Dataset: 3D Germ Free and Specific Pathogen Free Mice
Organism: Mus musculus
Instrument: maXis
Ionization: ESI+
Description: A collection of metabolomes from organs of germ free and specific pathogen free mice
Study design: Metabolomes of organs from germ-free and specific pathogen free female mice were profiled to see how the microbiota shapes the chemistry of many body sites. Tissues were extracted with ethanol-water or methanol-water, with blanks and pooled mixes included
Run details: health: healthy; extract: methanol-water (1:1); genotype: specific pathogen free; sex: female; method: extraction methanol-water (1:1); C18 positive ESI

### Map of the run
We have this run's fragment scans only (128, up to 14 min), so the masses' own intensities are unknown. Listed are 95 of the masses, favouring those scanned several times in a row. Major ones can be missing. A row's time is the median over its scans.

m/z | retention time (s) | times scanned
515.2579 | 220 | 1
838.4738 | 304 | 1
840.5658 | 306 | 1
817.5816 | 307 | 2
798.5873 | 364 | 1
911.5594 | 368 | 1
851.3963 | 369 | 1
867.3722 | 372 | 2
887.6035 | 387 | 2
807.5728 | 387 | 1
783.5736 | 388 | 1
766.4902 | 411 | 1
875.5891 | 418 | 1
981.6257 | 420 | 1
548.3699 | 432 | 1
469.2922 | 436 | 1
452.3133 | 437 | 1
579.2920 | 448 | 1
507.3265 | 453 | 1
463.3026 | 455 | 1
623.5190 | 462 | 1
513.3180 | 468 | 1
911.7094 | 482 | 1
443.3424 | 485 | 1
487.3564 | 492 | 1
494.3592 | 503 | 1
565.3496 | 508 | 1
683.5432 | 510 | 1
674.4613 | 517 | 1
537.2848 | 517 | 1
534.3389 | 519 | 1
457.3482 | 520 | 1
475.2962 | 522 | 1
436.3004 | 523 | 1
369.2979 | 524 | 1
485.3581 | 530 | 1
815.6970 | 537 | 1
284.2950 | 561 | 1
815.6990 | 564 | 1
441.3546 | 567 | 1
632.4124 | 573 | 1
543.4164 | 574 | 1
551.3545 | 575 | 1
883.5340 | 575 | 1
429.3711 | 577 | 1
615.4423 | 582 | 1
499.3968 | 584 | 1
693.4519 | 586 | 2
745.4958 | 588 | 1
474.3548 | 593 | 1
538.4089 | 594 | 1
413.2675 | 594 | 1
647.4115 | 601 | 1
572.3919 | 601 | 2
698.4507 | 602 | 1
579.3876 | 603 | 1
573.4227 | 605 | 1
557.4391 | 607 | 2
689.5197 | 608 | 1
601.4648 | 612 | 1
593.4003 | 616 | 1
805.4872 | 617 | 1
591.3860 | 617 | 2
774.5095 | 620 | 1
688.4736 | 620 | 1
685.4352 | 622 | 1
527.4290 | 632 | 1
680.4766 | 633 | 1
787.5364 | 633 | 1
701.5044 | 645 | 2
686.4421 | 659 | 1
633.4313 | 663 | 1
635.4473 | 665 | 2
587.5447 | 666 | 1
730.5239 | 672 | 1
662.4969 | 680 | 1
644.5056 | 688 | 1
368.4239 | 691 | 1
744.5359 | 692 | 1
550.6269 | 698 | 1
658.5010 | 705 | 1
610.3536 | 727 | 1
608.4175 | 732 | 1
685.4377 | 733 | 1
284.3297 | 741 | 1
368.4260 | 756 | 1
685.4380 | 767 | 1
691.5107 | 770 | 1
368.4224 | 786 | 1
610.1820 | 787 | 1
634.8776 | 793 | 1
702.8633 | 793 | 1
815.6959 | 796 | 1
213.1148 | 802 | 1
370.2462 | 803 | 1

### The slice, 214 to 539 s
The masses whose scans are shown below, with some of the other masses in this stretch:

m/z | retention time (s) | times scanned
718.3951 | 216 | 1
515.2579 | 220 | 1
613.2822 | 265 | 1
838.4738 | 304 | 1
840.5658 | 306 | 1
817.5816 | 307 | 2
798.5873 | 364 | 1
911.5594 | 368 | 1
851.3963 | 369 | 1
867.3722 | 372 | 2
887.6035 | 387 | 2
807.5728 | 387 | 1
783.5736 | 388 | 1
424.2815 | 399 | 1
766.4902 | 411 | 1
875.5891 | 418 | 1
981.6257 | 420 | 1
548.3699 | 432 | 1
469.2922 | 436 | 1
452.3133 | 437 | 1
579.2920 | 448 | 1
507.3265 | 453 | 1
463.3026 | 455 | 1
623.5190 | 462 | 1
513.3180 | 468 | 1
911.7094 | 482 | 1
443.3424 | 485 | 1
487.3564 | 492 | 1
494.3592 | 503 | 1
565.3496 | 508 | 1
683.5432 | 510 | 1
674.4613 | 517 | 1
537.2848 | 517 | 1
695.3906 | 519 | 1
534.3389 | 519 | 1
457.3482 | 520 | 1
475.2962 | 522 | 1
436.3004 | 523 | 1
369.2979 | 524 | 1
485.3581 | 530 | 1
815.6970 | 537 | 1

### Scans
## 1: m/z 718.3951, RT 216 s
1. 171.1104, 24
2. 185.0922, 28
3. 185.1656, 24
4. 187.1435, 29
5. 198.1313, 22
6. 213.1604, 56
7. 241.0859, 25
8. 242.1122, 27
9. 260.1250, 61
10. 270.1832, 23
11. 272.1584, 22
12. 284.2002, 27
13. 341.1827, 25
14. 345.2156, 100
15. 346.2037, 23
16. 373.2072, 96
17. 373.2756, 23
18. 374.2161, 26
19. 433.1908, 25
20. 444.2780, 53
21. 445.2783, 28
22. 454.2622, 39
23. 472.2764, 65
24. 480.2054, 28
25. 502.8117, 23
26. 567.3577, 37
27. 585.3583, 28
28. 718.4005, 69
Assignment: Formula: undetermined. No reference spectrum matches.

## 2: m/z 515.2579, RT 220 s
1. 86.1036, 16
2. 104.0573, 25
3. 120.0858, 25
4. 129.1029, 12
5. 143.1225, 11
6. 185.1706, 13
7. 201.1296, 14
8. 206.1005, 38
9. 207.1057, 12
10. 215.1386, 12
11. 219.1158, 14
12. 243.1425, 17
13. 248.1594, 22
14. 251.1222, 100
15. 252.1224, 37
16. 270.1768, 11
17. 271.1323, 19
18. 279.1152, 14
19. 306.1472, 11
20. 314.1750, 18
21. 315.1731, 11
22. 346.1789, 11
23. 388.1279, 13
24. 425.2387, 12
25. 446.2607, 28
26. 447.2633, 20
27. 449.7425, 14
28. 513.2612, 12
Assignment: Fragments with one fitting formula: 129.1029 C6H13N2O+. Formula: undetermined. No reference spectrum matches.

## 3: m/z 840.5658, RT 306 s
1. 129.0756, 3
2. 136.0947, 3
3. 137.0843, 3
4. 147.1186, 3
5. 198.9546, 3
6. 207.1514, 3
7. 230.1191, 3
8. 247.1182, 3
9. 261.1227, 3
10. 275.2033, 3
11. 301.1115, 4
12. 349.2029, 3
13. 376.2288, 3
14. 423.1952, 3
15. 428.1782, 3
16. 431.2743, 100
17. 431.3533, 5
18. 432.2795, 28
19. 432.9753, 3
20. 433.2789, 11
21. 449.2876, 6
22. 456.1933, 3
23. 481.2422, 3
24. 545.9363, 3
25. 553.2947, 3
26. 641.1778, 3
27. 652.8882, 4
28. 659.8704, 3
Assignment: Best ion formula, uncertain: C48H80NaO10+. What was isolated is the M+1 isotope of that ion. (p = 0.83)

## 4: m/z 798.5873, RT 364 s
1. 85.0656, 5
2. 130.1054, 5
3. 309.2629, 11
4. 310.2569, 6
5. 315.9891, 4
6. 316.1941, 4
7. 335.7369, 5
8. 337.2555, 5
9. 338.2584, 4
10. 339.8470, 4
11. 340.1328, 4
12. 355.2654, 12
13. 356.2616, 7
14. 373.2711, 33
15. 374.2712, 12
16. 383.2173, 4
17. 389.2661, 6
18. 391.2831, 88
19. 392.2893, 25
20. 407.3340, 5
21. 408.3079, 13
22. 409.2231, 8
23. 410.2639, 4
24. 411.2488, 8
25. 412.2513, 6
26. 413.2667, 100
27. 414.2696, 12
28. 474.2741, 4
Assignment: Best ion formula, uncertain: C48H80NO8+. Another ion of the same compound would help confirm this. (p = 0.82).
Annotated peaks:
- m/z 413.2667 C26H37O4+
- m/z 409.2231 C22H33O7+
- m/z 391.2831 C24H39O4+
- m/z 374.2712 C23H36NO3+
- m/z 355.2654 C24H35O2+
- m/z 340.1328 C23H18NO2+
- m/z 85.0656 C5H9O+

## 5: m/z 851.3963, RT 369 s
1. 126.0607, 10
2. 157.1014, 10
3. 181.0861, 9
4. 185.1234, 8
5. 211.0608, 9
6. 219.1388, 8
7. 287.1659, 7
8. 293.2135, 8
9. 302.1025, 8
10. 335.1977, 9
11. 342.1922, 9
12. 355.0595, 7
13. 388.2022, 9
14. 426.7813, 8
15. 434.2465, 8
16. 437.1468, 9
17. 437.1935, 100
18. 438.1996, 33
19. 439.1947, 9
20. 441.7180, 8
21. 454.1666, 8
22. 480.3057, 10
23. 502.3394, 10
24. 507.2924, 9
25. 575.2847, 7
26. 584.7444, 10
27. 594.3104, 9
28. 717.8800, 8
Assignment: Best ion formula, uncertain: C48H60NaO12+. This scan alone may not settle the call. (p = 0.77).
Annotated peaks:
- m/z 437.1468 C21H25O10+
- m/z 335.1977 C21H28NaO2+
- m/z 287.1659 C18H23O3+
- m/z 219.1388 C14H19O2+
- m/z 211.0608 C10H11O5+
- m/z 181.0861 C10H13O3+
- m/z 157.1014 C12H13+

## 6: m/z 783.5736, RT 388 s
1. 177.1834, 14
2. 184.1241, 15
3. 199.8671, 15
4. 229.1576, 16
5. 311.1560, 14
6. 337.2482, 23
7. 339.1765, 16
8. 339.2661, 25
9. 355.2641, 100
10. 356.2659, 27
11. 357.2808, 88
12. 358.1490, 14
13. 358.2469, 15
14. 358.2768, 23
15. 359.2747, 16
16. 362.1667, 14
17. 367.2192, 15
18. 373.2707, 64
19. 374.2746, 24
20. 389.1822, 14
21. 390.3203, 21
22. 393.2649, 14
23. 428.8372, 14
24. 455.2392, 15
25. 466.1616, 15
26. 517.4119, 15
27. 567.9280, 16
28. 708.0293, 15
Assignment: Best ion formula, uncertain: C48H79O8+. This scan alone may not settle the call.

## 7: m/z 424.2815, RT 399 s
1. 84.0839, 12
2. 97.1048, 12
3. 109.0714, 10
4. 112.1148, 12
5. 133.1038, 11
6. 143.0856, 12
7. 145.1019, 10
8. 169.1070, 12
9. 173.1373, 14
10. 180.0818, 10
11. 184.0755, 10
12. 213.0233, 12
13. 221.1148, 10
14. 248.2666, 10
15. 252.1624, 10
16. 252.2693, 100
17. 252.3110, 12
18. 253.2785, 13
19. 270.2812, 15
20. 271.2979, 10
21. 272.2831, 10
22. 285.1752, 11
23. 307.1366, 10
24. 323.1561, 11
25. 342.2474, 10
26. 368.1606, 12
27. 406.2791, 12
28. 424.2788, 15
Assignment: Best ion formula, uncertain: C20H43NO6P+. This scan alone may not settle the call.

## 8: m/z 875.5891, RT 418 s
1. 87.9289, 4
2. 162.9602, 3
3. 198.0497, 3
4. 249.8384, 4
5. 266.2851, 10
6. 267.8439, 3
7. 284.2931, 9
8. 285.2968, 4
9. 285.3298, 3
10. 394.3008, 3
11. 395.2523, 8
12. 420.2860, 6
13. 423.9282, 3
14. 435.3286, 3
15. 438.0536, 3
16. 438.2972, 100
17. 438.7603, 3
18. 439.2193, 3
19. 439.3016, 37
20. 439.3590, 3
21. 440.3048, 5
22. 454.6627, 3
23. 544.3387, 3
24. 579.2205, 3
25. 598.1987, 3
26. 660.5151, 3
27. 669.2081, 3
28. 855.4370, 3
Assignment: A weak lead: LPE O-16:1, C21H44NO6P, [2M+H]+. Another ion of the same compound would help confirm this. (p = 0.59).
Annotated peaks:
- m/z 438.2972 C21H45NO6P+
- m/z 420.2860 C21H43NO5P+
- m/z 284.2931 C18H38NO+
- m/z 266.2851 C18H36N+

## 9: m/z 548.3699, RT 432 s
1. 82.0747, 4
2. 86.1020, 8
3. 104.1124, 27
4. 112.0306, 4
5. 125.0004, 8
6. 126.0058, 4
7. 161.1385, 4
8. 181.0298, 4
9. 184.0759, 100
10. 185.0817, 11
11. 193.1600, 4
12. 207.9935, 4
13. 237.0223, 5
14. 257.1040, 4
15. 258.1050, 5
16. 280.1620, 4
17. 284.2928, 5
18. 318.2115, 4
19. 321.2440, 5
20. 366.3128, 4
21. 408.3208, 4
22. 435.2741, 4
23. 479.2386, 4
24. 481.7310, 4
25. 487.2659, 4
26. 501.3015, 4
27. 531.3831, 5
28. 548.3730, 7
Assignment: A weak lead: LPC 20:2, C28H54NO7P, [M+H]+. (p = 0.58).
Annotated peaks:
- m/z 548.3730 C28H55NO7P+ precursor
- m/z 321.2440 C20H33O3+
- m/z 184.0759 C12H10NO+
- m/z 125.0004 C2H6O4P+

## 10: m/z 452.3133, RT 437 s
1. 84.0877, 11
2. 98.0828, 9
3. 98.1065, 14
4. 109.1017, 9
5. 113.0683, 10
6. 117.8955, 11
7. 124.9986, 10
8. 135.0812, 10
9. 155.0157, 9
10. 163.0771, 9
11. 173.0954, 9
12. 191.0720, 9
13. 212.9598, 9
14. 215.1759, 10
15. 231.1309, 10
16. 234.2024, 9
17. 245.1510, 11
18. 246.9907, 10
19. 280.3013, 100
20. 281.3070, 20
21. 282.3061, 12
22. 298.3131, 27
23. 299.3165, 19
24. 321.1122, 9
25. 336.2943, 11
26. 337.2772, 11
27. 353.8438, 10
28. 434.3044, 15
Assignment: Best ion formula, uncertain: C22H47NO6P+. This scan alone may not settle the call. (p = 0.81).
Annotated peaks:
- m/z 434.3044 C22H45NO5P+ loss of H2O
- m/z 280.3013 C19H38N+ loss of C3H9O6P
- m/z 173.0954 C12H13O+
- m/z 135.0812 C9H11O+
- m/z 109.1017 C8H13+

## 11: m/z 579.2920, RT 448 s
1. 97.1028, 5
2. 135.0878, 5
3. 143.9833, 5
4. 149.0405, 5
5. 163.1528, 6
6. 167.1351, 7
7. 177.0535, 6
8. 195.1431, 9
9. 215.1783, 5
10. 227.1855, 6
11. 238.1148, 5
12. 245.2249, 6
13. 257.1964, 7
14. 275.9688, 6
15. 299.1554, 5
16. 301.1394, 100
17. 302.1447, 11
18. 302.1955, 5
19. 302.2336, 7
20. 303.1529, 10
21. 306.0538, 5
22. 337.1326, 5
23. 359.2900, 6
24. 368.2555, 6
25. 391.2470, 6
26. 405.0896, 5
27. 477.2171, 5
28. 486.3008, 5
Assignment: Best ion formula, uncertain: C32H44NaO8+. This scan alone may not settle the call. (p = 0.82).
Annotated peaks:
- m/z 301.1394 C16H22NaO4+
- m/z 177.0535 C10H9O3+

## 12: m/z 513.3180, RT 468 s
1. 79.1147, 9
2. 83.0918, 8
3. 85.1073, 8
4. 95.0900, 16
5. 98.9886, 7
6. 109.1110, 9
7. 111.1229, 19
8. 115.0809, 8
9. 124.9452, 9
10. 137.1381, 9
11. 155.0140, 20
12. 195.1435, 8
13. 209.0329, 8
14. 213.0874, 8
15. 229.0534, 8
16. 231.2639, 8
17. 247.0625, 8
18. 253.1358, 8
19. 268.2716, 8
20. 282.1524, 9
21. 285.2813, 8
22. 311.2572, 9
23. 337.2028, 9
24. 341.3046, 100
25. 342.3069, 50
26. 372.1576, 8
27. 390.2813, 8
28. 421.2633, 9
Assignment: A weak lead: LPG 18:0, C24H49O9P, [M+H]+.

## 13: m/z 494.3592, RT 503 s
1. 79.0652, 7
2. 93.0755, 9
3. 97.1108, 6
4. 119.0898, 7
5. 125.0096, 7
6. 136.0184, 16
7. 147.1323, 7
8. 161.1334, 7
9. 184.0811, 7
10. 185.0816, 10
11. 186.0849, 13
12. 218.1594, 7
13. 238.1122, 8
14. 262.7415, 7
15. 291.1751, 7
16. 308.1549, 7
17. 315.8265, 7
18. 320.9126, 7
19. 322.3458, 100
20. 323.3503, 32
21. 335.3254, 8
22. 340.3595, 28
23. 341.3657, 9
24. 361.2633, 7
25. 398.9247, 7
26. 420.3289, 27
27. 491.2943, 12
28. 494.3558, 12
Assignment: A weak lead: LPE O-20:1, C25H52NO6P, [M+H]+. (p = 0.51).
Annotated peaks:
- m/z 494.3558 C25H53NO6P+ precursor
- m/z 340.3595 C22H46NO+ loss of C3H7O5P
- m/z 322.3458 C22H44N+ loss of C3H9O6P
- m/z 161.1334 C12H17+

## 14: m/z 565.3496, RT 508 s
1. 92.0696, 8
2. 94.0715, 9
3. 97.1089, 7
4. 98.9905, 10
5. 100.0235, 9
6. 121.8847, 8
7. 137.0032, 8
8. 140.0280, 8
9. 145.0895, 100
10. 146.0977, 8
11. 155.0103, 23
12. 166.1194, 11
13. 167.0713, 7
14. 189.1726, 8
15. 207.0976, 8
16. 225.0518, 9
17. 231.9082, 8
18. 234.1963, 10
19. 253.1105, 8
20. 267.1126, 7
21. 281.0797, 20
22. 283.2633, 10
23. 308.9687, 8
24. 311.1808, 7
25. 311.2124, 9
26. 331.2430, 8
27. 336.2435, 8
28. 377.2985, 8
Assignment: Fragments with one fitting formula: 167.0713 C9H11O3+, 92.0696 C3H10NO2+. Formula: undetermined. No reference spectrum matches.

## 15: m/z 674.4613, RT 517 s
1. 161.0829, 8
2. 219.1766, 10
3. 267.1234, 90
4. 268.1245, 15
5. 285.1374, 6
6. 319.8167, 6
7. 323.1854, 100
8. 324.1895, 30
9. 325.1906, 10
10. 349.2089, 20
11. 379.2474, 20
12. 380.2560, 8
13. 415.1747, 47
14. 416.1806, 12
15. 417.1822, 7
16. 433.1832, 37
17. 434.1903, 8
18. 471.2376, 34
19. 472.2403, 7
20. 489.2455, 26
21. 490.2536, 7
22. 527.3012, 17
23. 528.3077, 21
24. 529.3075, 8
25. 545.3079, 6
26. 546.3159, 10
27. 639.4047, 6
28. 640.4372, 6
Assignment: Best ion formula, uncertain: C39H64NO8+. (p = 0.78).
Annotated peaks:
- m/z 546.3159 C31H46O8+•
- m/z 545.3079 C31H45O8+ loss of C8H19N
- m/z 528.3077 C31H44O7+•
- m/z 489.2455 C27H37O8+ loss of C12H27N
- m/z 433.1832 C23H29O8+
- m/z 379.2474 C22H35O5+
- m/z 323.1854 C18H27O5+
- m/z 267.1234 C14H19O5+

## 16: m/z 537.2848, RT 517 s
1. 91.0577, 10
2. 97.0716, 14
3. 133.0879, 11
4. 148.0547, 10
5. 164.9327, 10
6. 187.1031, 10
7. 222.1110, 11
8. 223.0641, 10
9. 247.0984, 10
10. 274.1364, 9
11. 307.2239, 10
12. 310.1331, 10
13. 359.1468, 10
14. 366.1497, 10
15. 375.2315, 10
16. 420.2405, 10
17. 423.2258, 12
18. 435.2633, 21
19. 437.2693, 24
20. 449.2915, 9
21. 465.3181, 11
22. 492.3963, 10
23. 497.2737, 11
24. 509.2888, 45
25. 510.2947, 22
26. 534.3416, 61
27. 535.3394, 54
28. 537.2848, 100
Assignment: Neutral losses: CO to 509.2888, C6H10O5 to 375.2315. Formula: undetermined. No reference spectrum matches.

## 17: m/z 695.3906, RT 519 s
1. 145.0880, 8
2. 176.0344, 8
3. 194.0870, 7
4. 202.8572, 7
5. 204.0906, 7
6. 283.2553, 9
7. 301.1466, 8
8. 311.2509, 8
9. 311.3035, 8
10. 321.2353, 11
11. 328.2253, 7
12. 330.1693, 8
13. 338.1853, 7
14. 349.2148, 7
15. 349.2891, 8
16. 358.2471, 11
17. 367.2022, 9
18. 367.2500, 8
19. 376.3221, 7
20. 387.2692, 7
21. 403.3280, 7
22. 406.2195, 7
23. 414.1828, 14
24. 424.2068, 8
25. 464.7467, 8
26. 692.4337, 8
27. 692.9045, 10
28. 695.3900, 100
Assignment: Best ion formula, uncertain: C39H60KO8+. Another ion of the same compound would help confirm this.

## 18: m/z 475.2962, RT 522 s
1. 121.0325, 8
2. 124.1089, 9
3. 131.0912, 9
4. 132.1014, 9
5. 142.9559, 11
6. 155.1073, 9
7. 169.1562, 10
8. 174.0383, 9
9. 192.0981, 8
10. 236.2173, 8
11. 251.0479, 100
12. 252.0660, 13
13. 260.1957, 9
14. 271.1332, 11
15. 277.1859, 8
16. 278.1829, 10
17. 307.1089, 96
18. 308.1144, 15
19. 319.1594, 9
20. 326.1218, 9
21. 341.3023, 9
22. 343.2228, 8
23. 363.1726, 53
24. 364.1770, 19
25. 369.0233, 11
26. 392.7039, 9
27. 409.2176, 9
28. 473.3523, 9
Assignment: Best ion formula, uncertain: C28H44O4P+. (p = 0.85).
Chance of each structure for C28H43O4P [M+H]+:
- CC(C)(C)CC(C)(C)c1ccc(OP(=O)(O)Oc2ccc(C(C)(C)CC(C)(C)C)cc2)cc1 (0.25)
- bis(4-tert-butylphenyl) 2-ethylhexyl phosphate, CCCCC(CC)COP(=O)(Oc1ccc(C(C)(C)C)cc1)Oc1ccc(C(C)(C)C)cc1 (0.18)
- bis(2,4-ditert-butylphenyl) hydrogen phosphate, CC(C)(C)c1ccc(OP(=O)(O)Oc2ccc(C(C)(C)C)cc2C(C)(C)C)c(C(C)(C)C)c1 (0.08)
- bis(4-octylphenyl) hydrogen phosphate, CCCCCCCCc1ccc(OP(=O)(O)Oc2ccc(CCCCCCCC)cc2)cc1 (0.04)
- none of these (0.45)
Annotated peaks:
- m/z 363.1726 C20H28O4P+ loss of C8H16
- m/z 307.1089 C16H20O4P+ loss of C12H24

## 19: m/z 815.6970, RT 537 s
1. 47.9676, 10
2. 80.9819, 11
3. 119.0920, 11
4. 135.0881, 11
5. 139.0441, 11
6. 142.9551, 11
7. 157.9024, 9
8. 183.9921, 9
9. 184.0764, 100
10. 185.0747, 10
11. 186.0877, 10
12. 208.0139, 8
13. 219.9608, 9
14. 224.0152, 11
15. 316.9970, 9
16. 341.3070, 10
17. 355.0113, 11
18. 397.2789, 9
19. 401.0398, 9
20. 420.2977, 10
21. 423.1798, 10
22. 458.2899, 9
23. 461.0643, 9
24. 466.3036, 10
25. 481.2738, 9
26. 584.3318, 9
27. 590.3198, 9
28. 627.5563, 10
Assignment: Likely the lipid SM 42:1;O2 (C47H95N2O6P, [M+H]+). (p = 0.74).
Annotated peaks:
- m/z 184.0764 C12H10NO+

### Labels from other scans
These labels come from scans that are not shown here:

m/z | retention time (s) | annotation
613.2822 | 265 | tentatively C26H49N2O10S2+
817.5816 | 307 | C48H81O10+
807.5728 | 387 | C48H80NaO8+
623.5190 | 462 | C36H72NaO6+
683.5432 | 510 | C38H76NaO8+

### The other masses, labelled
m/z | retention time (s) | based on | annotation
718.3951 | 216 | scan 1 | unlabelled
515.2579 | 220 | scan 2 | unlabelled
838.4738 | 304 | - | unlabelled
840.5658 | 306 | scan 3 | perhaps an isotope peak of C48H80NaO10+
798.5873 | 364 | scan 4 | tentatively C48H80NO8+
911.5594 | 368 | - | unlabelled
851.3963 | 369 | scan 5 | tentatively C48H60NaO12+
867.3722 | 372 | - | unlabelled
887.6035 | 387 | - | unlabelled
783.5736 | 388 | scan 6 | tentatively C48H79O8+
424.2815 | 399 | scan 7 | tentatively C20H43NO6P+
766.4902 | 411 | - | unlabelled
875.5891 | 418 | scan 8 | tentatively LPE O-16:1, C21H44NO6P [2M+H]+
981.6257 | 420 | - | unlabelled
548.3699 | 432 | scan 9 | tentatively LPC 20:2, C28H54NO7P [M+H]+
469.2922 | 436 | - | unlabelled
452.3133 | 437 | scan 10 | tentatively C22H47NO6P+
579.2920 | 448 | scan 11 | tentatively C32H44NaO8+
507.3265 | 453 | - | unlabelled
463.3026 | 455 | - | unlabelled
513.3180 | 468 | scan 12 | tentatively LPG 18:0, C24H49O9P [M+H]+
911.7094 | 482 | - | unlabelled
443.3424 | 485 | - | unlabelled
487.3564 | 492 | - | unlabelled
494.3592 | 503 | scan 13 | tentatively LPE O-20:1, C25H52NO6P [M+H]+
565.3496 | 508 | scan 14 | unlabelled
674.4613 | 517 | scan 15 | tentatively C39H64NO8+
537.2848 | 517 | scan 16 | unlabelled
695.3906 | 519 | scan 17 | tentatively C39H60KO8+
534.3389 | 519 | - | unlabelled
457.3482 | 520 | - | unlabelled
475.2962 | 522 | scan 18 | tentatively C28H44O4P+
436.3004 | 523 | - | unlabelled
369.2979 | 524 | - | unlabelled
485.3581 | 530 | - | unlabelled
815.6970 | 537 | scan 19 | likely SM 42:1;O2, C47H95N2O6P [M+H]+